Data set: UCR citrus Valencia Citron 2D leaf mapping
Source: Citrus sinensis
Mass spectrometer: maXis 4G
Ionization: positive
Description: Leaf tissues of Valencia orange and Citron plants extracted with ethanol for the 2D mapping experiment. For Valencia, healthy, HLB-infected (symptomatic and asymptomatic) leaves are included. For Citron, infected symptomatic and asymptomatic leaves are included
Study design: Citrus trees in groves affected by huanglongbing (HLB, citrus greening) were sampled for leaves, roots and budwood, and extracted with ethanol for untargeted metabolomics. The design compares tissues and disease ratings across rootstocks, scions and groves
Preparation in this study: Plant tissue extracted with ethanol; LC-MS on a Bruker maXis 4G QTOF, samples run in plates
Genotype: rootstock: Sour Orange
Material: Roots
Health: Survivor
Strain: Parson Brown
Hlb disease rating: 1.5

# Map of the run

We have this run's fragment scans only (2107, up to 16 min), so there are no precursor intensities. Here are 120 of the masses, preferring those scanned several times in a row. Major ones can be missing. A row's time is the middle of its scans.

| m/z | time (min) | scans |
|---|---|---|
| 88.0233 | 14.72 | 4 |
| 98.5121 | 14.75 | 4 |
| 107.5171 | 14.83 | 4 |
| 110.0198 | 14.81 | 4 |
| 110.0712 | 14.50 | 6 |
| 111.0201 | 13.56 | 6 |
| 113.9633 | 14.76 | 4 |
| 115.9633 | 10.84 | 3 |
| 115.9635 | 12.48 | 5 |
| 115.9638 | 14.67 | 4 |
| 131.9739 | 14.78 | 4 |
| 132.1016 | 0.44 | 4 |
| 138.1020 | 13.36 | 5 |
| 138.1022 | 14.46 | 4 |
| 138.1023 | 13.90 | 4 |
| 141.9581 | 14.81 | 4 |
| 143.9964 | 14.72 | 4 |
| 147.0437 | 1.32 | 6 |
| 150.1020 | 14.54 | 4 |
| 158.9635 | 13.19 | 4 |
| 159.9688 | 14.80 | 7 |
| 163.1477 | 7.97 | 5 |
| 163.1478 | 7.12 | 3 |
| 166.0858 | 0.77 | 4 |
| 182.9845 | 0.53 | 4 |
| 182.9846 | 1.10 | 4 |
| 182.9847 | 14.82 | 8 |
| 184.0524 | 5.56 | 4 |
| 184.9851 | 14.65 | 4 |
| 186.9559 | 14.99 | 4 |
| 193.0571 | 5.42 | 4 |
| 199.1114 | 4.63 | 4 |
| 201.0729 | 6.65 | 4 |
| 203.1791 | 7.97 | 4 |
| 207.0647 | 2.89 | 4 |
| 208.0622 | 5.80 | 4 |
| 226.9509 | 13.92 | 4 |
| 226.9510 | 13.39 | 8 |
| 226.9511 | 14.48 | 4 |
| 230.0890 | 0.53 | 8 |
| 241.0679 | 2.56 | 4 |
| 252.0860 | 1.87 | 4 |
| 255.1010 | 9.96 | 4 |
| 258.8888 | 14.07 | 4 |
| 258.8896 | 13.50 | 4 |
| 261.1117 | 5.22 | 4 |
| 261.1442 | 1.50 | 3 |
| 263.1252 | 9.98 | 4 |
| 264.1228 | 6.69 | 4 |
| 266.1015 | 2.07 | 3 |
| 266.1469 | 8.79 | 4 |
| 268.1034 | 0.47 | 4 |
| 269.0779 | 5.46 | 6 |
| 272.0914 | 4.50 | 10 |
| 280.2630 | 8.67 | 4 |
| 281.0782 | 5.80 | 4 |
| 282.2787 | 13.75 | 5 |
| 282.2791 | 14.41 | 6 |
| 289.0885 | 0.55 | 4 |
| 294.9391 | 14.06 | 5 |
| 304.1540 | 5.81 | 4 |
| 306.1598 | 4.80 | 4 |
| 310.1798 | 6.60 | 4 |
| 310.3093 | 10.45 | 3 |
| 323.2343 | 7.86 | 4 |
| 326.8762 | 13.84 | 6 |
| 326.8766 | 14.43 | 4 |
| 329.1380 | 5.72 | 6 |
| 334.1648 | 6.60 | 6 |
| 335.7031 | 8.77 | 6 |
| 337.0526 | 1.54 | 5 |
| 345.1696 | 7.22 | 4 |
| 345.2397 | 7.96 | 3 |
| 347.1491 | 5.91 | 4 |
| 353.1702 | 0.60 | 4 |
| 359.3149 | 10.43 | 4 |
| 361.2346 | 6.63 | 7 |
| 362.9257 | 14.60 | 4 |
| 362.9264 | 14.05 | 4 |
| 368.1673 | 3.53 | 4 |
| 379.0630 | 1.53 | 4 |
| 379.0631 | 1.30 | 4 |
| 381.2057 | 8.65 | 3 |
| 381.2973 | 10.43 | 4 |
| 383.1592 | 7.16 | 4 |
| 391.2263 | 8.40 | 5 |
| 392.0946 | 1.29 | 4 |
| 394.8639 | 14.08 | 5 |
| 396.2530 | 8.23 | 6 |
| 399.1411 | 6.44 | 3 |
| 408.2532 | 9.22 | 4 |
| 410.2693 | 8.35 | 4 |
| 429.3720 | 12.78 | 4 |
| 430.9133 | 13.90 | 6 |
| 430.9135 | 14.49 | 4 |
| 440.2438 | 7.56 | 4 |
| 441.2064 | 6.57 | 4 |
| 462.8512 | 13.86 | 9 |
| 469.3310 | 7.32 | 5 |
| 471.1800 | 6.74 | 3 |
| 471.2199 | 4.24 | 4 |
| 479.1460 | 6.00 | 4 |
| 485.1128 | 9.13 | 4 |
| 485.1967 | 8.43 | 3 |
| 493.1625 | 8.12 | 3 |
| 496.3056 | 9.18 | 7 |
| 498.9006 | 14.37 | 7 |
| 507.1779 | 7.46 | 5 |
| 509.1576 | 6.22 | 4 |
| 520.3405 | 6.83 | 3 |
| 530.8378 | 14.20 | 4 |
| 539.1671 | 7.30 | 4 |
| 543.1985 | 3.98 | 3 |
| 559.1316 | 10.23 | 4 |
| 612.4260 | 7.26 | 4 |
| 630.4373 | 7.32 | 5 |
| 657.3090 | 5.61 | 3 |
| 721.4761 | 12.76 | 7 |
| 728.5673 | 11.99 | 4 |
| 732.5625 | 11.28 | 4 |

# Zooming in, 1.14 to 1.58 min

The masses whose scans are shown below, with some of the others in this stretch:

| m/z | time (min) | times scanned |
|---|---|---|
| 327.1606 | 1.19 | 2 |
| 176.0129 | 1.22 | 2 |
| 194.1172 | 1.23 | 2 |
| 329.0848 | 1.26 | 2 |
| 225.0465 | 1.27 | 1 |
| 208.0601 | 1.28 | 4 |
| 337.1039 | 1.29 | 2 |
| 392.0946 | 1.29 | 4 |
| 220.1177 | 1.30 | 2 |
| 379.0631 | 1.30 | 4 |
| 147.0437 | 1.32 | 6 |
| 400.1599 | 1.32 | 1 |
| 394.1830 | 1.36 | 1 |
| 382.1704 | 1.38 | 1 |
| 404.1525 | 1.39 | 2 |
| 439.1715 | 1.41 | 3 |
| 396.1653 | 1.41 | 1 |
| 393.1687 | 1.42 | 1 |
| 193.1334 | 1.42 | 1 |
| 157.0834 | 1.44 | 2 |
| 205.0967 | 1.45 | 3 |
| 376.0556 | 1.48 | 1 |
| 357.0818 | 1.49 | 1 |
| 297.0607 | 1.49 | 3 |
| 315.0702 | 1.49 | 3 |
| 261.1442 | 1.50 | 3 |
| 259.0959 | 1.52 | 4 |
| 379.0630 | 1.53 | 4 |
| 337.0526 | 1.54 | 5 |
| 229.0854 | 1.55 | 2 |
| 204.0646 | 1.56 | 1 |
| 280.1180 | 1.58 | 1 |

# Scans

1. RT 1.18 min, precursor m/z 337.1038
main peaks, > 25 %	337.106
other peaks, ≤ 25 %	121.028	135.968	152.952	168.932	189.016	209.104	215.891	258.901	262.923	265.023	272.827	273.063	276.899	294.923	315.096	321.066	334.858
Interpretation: Ion formula C18H18NaO5+; adduct and structure open. Another ion of the same compound would help confirm this.

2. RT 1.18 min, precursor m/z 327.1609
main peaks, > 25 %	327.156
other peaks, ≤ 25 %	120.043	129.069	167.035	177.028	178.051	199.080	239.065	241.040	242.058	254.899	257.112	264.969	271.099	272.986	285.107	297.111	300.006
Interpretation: Losses from the precursor: C4H8 to 271.099. Tentative composition C20H23O4+. This scan alone may not settle the call.

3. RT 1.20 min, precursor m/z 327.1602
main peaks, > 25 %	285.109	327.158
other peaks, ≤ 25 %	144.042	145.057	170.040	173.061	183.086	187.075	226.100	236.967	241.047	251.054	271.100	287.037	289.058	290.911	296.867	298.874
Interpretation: Tentative composition C20H23O4+. This scan alone may not settle the call.

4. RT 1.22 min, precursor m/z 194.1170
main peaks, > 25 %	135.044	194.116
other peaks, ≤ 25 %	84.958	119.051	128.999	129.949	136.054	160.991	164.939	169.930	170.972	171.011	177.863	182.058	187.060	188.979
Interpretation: Losses from the precursor: C3H9N to 135.044. Ion formula C11H16NO2+; adduct and structure open. This scan alone may not settle the call.

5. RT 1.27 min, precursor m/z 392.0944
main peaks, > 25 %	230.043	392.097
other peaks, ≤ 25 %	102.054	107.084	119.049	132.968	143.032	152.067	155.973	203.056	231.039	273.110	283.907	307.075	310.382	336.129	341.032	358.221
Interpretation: Losses from the precursor: C6H10O5 to 230.043. Tentative composition C16H19NNaO9+. This scan alone may not settle the call.

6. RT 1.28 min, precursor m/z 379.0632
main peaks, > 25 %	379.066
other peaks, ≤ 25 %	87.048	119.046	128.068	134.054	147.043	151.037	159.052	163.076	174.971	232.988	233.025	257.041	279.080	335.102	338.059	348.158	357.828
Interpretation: Tentative composition C15H16NaO10+. This scan alone may not settle the call.

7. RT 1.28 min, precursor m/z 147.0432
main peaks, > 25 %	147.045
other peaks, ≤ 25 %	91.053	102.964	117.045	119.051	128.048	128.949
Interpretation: Ion formula C9H7O2+; adduct and structure open. This scan alone may not settle the call.

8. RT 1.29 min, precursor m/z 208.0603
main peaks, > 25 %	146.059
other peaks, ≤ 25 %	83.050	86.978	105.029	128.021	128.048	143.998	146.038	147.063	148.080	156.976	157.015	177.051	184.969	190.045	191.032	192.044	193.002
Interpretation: Fragment formulas: 146.059 C9H8NO+, 128.048 C9H6N+, 83.050 C5H7O+. Likely formula C10H9NO4 ([M+H]+, ion C10H10NO4+). (p = 0.83)

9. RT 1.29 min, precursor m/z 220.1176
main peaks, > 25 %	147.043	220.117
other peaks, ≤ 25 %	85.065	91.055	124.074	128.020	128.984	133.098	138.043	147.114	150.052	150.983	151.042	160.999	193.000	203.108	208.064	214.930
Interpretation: Ion formula C9H18NO5+; adduct and structure open. This scan alone may not settle the call.

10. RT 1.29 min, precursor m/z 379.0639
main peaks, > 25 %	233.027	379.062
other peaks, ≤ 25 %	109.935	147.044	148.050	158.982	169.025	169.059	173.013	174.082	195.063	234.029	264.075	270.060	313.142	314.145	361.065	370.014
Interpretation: Tentative composition C15H16NaO10+. This scan alone may not settle the call. (p = 0.82).
Ranked candidates for C15H16O10 [M+Na]+:
- Coumaroyl + C6H9O8, O=C(C=Cc1ccc(O)cc1)OC(C(=O)O)C(O)C(O)C(O)C(=O)O, p=13%
- something else, p=87%

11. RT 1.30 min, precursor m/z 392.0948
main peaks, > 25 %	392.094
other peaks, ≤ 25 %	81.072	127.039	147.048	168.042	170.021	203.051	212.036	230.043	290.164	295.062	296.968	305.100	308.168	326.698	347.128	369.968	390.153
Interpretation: Losses from the precursor: C6H10O5 to 230.043. Tentative formulas, best first: C22H18NO4S+, score 0.09. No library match.

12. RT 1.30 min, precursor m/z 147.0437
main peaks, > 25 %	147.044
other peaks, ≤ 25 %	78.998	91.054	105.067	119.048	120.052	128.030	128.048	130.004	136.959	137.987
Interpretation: Losses from the precursor: CO to 119.048. Ion formula C9H7O2+; adduct and structure open. This scan alone may not settle the call.

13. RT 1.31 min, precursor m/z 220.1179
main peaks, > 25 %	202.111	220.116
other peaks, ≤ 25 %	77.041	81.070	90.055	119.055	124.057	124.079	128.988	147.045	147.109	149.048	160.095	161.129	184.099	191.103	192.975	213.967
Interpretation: Tentative composition C9H18NO5+.

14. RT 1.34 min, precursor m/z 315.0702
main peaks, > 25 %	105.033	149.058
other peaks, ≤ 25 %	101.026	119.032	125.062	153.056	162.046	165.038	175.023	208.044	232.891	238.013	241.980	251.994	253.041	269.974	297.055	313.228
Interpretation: Tentatively 2-benzoyloxy-3,4,5-trihydroxyhexanedioic acid, O=C(OC(C(=O)O)C(O)C(O)C(O)C(=O)O)c1ccccc1 (C13H14O9, [M+H]+). This scan alone may not settle the call. (p = 0.59).
Ranked candidates for C13H14O9 [M+H]+:
- 2-benzoyloxy-3,4,5-trihydroxyhexanedioic acid, O=C(OC(C(=O)O)C(O)C(O)C(O)C(=O)O)c1ccccc1, p=59%
- something else, p=41%

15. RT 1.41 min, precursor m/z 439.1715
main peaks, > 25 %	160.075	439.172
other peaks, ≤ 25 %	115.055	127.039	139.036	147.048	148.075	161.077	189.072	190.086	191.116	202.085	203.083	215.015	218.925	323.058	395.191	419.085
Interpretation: Likely formula C20H26N2O9 ([M+H]+, ion C20H27N2O9+). This scan alone may not settle the call. (p = 0.93).
Ranked candidates for C20H26N2O9 [M+H]+:
- CNCCc1c[nH]c2ccc(OC3OC(COC(=O)CC(=O)O)C(O)C(O)C3O)cc12 (in silico), p=16%
- something else, p=84%

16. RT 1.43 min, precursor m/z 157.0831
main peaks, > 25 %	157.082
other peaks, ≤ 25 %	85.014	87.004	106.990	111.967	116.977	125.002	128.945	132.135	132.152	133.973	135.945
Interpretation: Tentative composition C6H14NaO3+. Another ion of the same compound would help confirm this.

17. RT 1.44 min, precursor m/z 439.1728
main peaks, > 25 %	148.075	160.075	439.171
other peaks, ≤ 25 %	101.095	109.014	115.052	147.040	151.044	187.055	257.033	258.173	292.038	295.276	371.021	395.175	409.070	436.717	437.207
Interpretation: Likely formula C20H26N2O9 ([M+H]+, ion C20H27N2O9+). This scan alone may not settle the call. (p = 0.88).
Ranked candidates for C20H26N2O9 [M+H]+:
- CNCCc1c[nH]c2ccc(OC3OC(COC(=O)CC(=O)O)C(O)C(O)C3O)cc12 (in silico), p=14%
- something else, p=86%

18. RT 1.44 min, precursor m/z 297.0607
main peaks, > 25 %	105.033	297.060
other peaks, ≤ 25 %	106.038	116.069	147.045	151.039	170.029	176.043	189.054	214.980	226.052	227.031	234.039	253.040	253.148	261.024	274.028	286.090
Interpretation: Appears at about the same time as scan 14, and the two masses fit one molecule, C13H14O9, as [M+H]+ there and [M+H-H2O]+ here. So this ion is probably C13H13O8+.
Ranked candidates for C13H12O8 [M+H]+:
- 2-(2-benzoyloxy-2-oxoethyl)-2-hydroxybutanedioic acid, O=C(O)CC(O)(CC(=O)OC(=O)c1ccccc1)C(=O)O, p=7%
- 2-benzoyloxypropane-1,2,3-tricarboxylic acid, O=C(O)CC(CC(=O)O)(OC(=O)c1ccccc1)C(=O)O, p=5%
- something else, p=88%

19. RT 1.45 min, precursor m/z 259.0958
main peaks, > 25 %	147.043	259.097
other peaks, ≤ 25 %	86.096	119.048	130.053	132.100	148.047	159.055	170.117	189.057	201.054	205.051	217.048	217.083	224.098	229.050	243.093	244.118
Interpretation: Losses from the precursor: C3H6 to 217.048, C5H7NO3 to 130.053. Fragments with one fitting formula: 86.096 C5H12N+. Commonly read as 86.096 (leucine or isoleucine immonium), though other structures fit. No confident formula. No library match.

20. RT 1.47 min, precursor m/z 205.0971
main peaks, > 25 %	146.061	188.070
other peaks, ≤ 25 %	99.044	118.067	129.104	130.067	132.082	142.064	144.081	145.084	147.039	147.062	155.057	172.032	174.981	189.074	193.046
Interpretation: Losses from the precursor: NH3 to 188.070. Likely Tryptophan, NC(Cc1c[nH]c2ccccc12)C(=O)O (C11H12N2O2, [M+H]+). This scan alone may not settle the call. (p = 0.87).
Ranked candidates for C11H12N2O2 [M+H]+:
- Tryptophan, NC(Cc1c[nH]c2ccccc12)C(=O)O, p=87%
- something else, p=13%

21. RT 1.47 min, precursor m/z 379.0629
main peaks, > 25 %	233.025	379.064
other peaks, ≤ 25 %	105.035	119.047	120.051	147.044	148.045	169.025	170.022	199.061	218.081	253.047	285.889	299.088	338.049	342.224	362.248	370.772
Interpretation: Tentative composition C15H16NaO10+. (p = 0.60).
Ranked candidates for C15H16O10 [M+Na]+:
- Coumaroyl + C6H9O8, O=C(C=Cc1ccc(O)cc1)OC(C(=O)O)C(O)C(O)C(O)C(=O)O, p=14%
- something else, p=86%

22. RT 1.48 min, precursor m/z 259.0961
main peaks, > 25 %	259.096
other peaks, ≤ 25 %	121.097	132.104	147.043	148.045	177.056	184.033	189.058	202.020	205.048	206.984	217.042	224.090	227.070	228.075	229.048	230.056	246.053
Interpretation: Losses from the precursor: CH4O to 227.070. Tentative composition C15H15O4+.

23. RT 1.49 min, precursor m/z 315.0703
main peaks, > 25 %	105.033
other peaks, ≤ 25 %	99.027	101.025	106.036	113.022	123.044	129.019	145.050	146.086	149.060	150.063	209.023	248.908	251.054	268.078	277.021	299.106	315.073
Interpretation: Tentative composition C13H15O9+. Another ion of the same compound would help confirm this. (p = 0.54)

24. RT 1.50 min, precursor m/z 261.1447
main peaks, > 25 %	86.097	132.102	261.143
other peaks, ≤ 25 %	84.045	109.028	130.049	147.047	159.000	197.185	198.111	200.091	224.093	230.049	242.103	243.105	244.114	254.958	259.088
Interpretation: Losses from the precursor: C5H7NO3 to 132.102. Peaks explained: 132.102 C6H14NO2+, 86.097 C5H12N+, 84.045 C4H6NO+. [M+H]+ of C11H20N2O5; a weak lead is gamma-Glutamylleucine, CC(C)CC(NC(=O)CCC(N)C(=O)O)C(=O)O or something close to it. (p = 0.58). Likely class: Carboxylic acids and derivatives.
Ranked candidates for C11H20N2O5 [M+H]+:
- gamma-Glutamylleucine, CC(C)CC(NC(=O)CCC(N)C(=O)O)C(=O)O, p=41%
- gamma-Glu-Ile, CCC(C)C(NC(=O)CCC(N)C(=O)O)C(=O)O, p=26%
- 2-[[(4S)-4-amino-4-carboxybutanoyl]amino]hexanoic acid, CCCCC(NC(=O)CCC(N)C(=O)O)C(=O)O, p=7%
- something else, p=26%

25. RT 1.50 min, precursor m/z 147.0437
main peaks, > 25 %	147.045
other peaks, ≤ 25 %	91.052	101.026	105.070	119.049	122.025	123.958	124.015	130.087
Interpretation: Losses from the precursor: CO to 119.049. Ion formula C9H7O2+; adduct and structure open.

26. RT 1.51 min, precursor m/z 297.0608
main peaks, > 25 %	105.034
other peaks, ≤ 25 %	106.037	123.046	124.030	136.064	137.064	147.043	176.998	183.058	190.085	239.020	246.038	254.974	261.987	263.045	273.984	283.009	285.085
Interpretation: Comes out with scan 14, and the two masses fit one molecule, C13H14O9, as [M+H]+ there and [M+H-H2O]+ here. So this ion is probably C13H13O8+.
Ranked candidates for C13H12O8 [M+H]+:
- 2-(2-benzoyloxy-2-oxoethyl)-2-hydroxybutanedioic acid, O=C(O)CC(O)(CC(=O)OC(=O)c1ccccc1)C(=O)O, p=7%
- 2-benzoyloxypropane-1,2,3-tricarboxylic acid, O=C(O)CC(CC(=O)O)(OC(=O)c1ccccc1)C(=O)O, p=5%
- something else, p=88%

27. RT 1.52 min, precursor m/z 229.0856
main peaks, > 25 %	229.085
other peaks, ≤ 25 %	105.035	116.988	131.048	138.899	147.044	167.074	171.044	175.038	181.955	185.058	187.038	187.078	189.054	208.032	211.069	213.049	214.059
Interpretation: Losses from the precursor: C3H6 to 187.038. Likely formula C14H12O3 ([M+H]+, ion C14H13O3+). (p = 0.70)

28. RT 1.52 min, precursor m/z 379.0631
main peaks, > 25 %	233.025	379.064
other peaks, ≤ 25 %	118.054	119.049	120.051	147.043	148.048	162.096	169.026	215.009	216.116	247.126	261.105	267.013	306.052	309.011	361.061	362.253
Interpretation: Assigned ions: 233.025 C6H10NaO8+, 169.026 C9H6NaO2+, 147.043 C9H7O2+, 119.049 C8H7O+. Tentatively Coumaroyl + C6H9O8, O=C(C=Cc1ccc(O)cc1)OC(C(=O)O)C(O)C(O)C(O)C(=O)O (C15H16O10, [M+Na]+). (p = 0.63).
Ranked candidates for C15H16O10 [M+Na]+:
- Coumaroyl + C6H9O8, O=C(C=Cc1ccc(O)cc1)OC(C(=O)O)C(O)C(O)C(O)C(=O)O, p=63%
- something else, p=37%

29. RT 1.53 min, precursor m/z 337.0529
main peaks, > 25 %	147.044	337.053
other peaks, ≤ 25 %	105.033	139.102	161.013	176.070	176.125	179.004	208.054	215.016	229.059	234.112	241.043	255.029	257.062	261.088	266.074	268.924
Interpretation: Appears at about the same time as scan 14, and the two masses fit one molecule, C13H14O9, as [M+H]+ there and [M+Na]+ here. The ion is then C13H14NaO9+.

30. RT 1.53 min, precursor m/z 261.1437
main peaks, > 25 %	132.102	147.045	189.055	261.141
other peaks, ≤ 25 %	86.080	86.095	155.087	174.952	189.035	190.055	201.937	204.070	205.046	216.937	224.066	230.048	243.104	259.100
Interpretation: Losses from the precursor: C5H7NO3 to 132.102. Fragments with one fitting formula: 86.095 C5H12N+. Commonly read as 86.095 (leucine or isoleucine immonium), though other structures fit. No confident formula. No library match.

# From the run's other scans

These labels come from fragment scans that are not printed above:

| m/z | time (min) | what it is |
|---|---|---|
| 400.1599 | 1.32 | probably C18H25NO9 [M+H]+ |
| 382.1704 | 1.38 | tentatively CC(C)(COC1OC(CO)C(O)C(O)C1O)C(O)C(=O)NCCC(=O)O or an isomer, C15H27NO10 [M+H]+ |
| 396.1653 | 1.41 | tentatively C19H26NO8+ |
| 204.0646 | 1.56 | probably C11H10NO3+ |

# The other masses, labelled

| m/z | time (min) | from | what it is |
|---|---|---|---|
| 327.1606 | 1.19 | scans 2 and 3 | tentatively C20H23O4+ |
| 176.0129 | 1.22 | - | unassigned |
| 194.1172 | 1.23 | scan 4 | probably C11H16NO2+ |
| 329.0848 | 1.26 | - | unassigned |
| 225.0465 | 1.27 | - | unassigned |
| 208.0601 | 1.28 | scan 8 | probably C10H9NO4 [M+H]+ |
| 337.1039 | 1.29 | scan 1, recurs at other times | probably C18H18NaO5+ (perhaps background, or a peak's tail) |
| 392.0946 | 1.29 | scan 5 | tentatively C16H19NNaO9+ |
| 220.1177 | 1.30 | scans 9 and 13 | probably C9H18NO5+ |
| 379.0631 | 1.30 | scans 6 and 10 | tentatively C15H16NaO10+ |
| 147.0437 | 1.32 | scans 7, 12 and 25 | probably C9H7O2+ |
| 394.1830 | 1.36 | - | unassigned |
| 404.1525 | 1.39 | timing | probably [M+Na]+ of the molecule that gives 382.1704 (C15H27NO10) |
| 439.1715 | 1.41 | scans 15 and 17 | probably C20H26N2O9 [M+H]+ |
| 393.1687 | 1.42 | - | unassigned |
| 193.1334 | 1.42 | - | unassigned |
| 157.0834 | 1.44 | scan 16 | tentatively C6H14NaO3+ |
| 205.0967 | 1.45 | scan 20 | likely Tryptophan, C11H12N2O2 [M+H]+ |
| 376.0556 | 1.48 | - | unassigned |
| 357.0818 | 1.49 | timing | probably [M+H]+ of the molecule that gives 379.0630 (tentatively Coumaroyl + C6H9O8) |
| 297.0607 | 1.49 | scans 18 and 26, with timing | probably [M+H-H2O]+ of the molecule that gives 315.0702 (C13H14O9) |
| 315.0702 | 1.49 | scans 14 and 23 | tentatively 2-benzoyloxy-3,4,5-trihydroxyhexanedioic acid, C13H14O9 [M+H]+ |
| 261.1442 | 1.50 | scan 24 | tentatively gamma-Glutamylleucine or an isomer, C11H20N2O5 [M+H]+ |
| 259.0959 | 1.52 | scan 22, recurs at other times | tentatively C15H15O4+ (perhaps background, or a peak's tail) |
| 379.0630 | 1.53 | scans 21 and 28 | tentatively Coumaroyl + C6H9O8, C15H16O10 [M+Na]+ |
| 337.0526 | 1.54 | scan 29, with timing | probably [M+Na]+ of the molecule that gives 315.0702 (C13H14O9) |
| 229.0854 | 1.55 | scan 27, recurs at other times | probably C14H12O3 [M+H]+ (perhaps background, or a peak's tail) |
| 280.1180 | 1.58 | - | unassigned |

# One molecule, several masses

- At 1.38 min, 2 masses probably come from one molecule, tentatively CC(C)(COC1OC(CO)C(O)C(O)C1O)C(O)C(=O)NCCC(=O)O or an isomer (C15H27NO10): 382.1704 [M+H]+ and 404.1525 [M+Na]+.
- At 1.49 min, 3 masses probably come from one molecule, tentatively 2-benzoyloxy-3,4,5-trihydroxyhexanedioic acid (C13H14O9): 315.0702 [M+H]+, 337.0526 [M+Na]+ and 297.0607 [M+H-H2O]+.
- At 1.53 min, 2 masses probably come from one molecule, tentatively Coumaroyl + C6H9O8 (C15H16O10): 379.0630 [M+Na]+ and 357.0818 [M+H]+.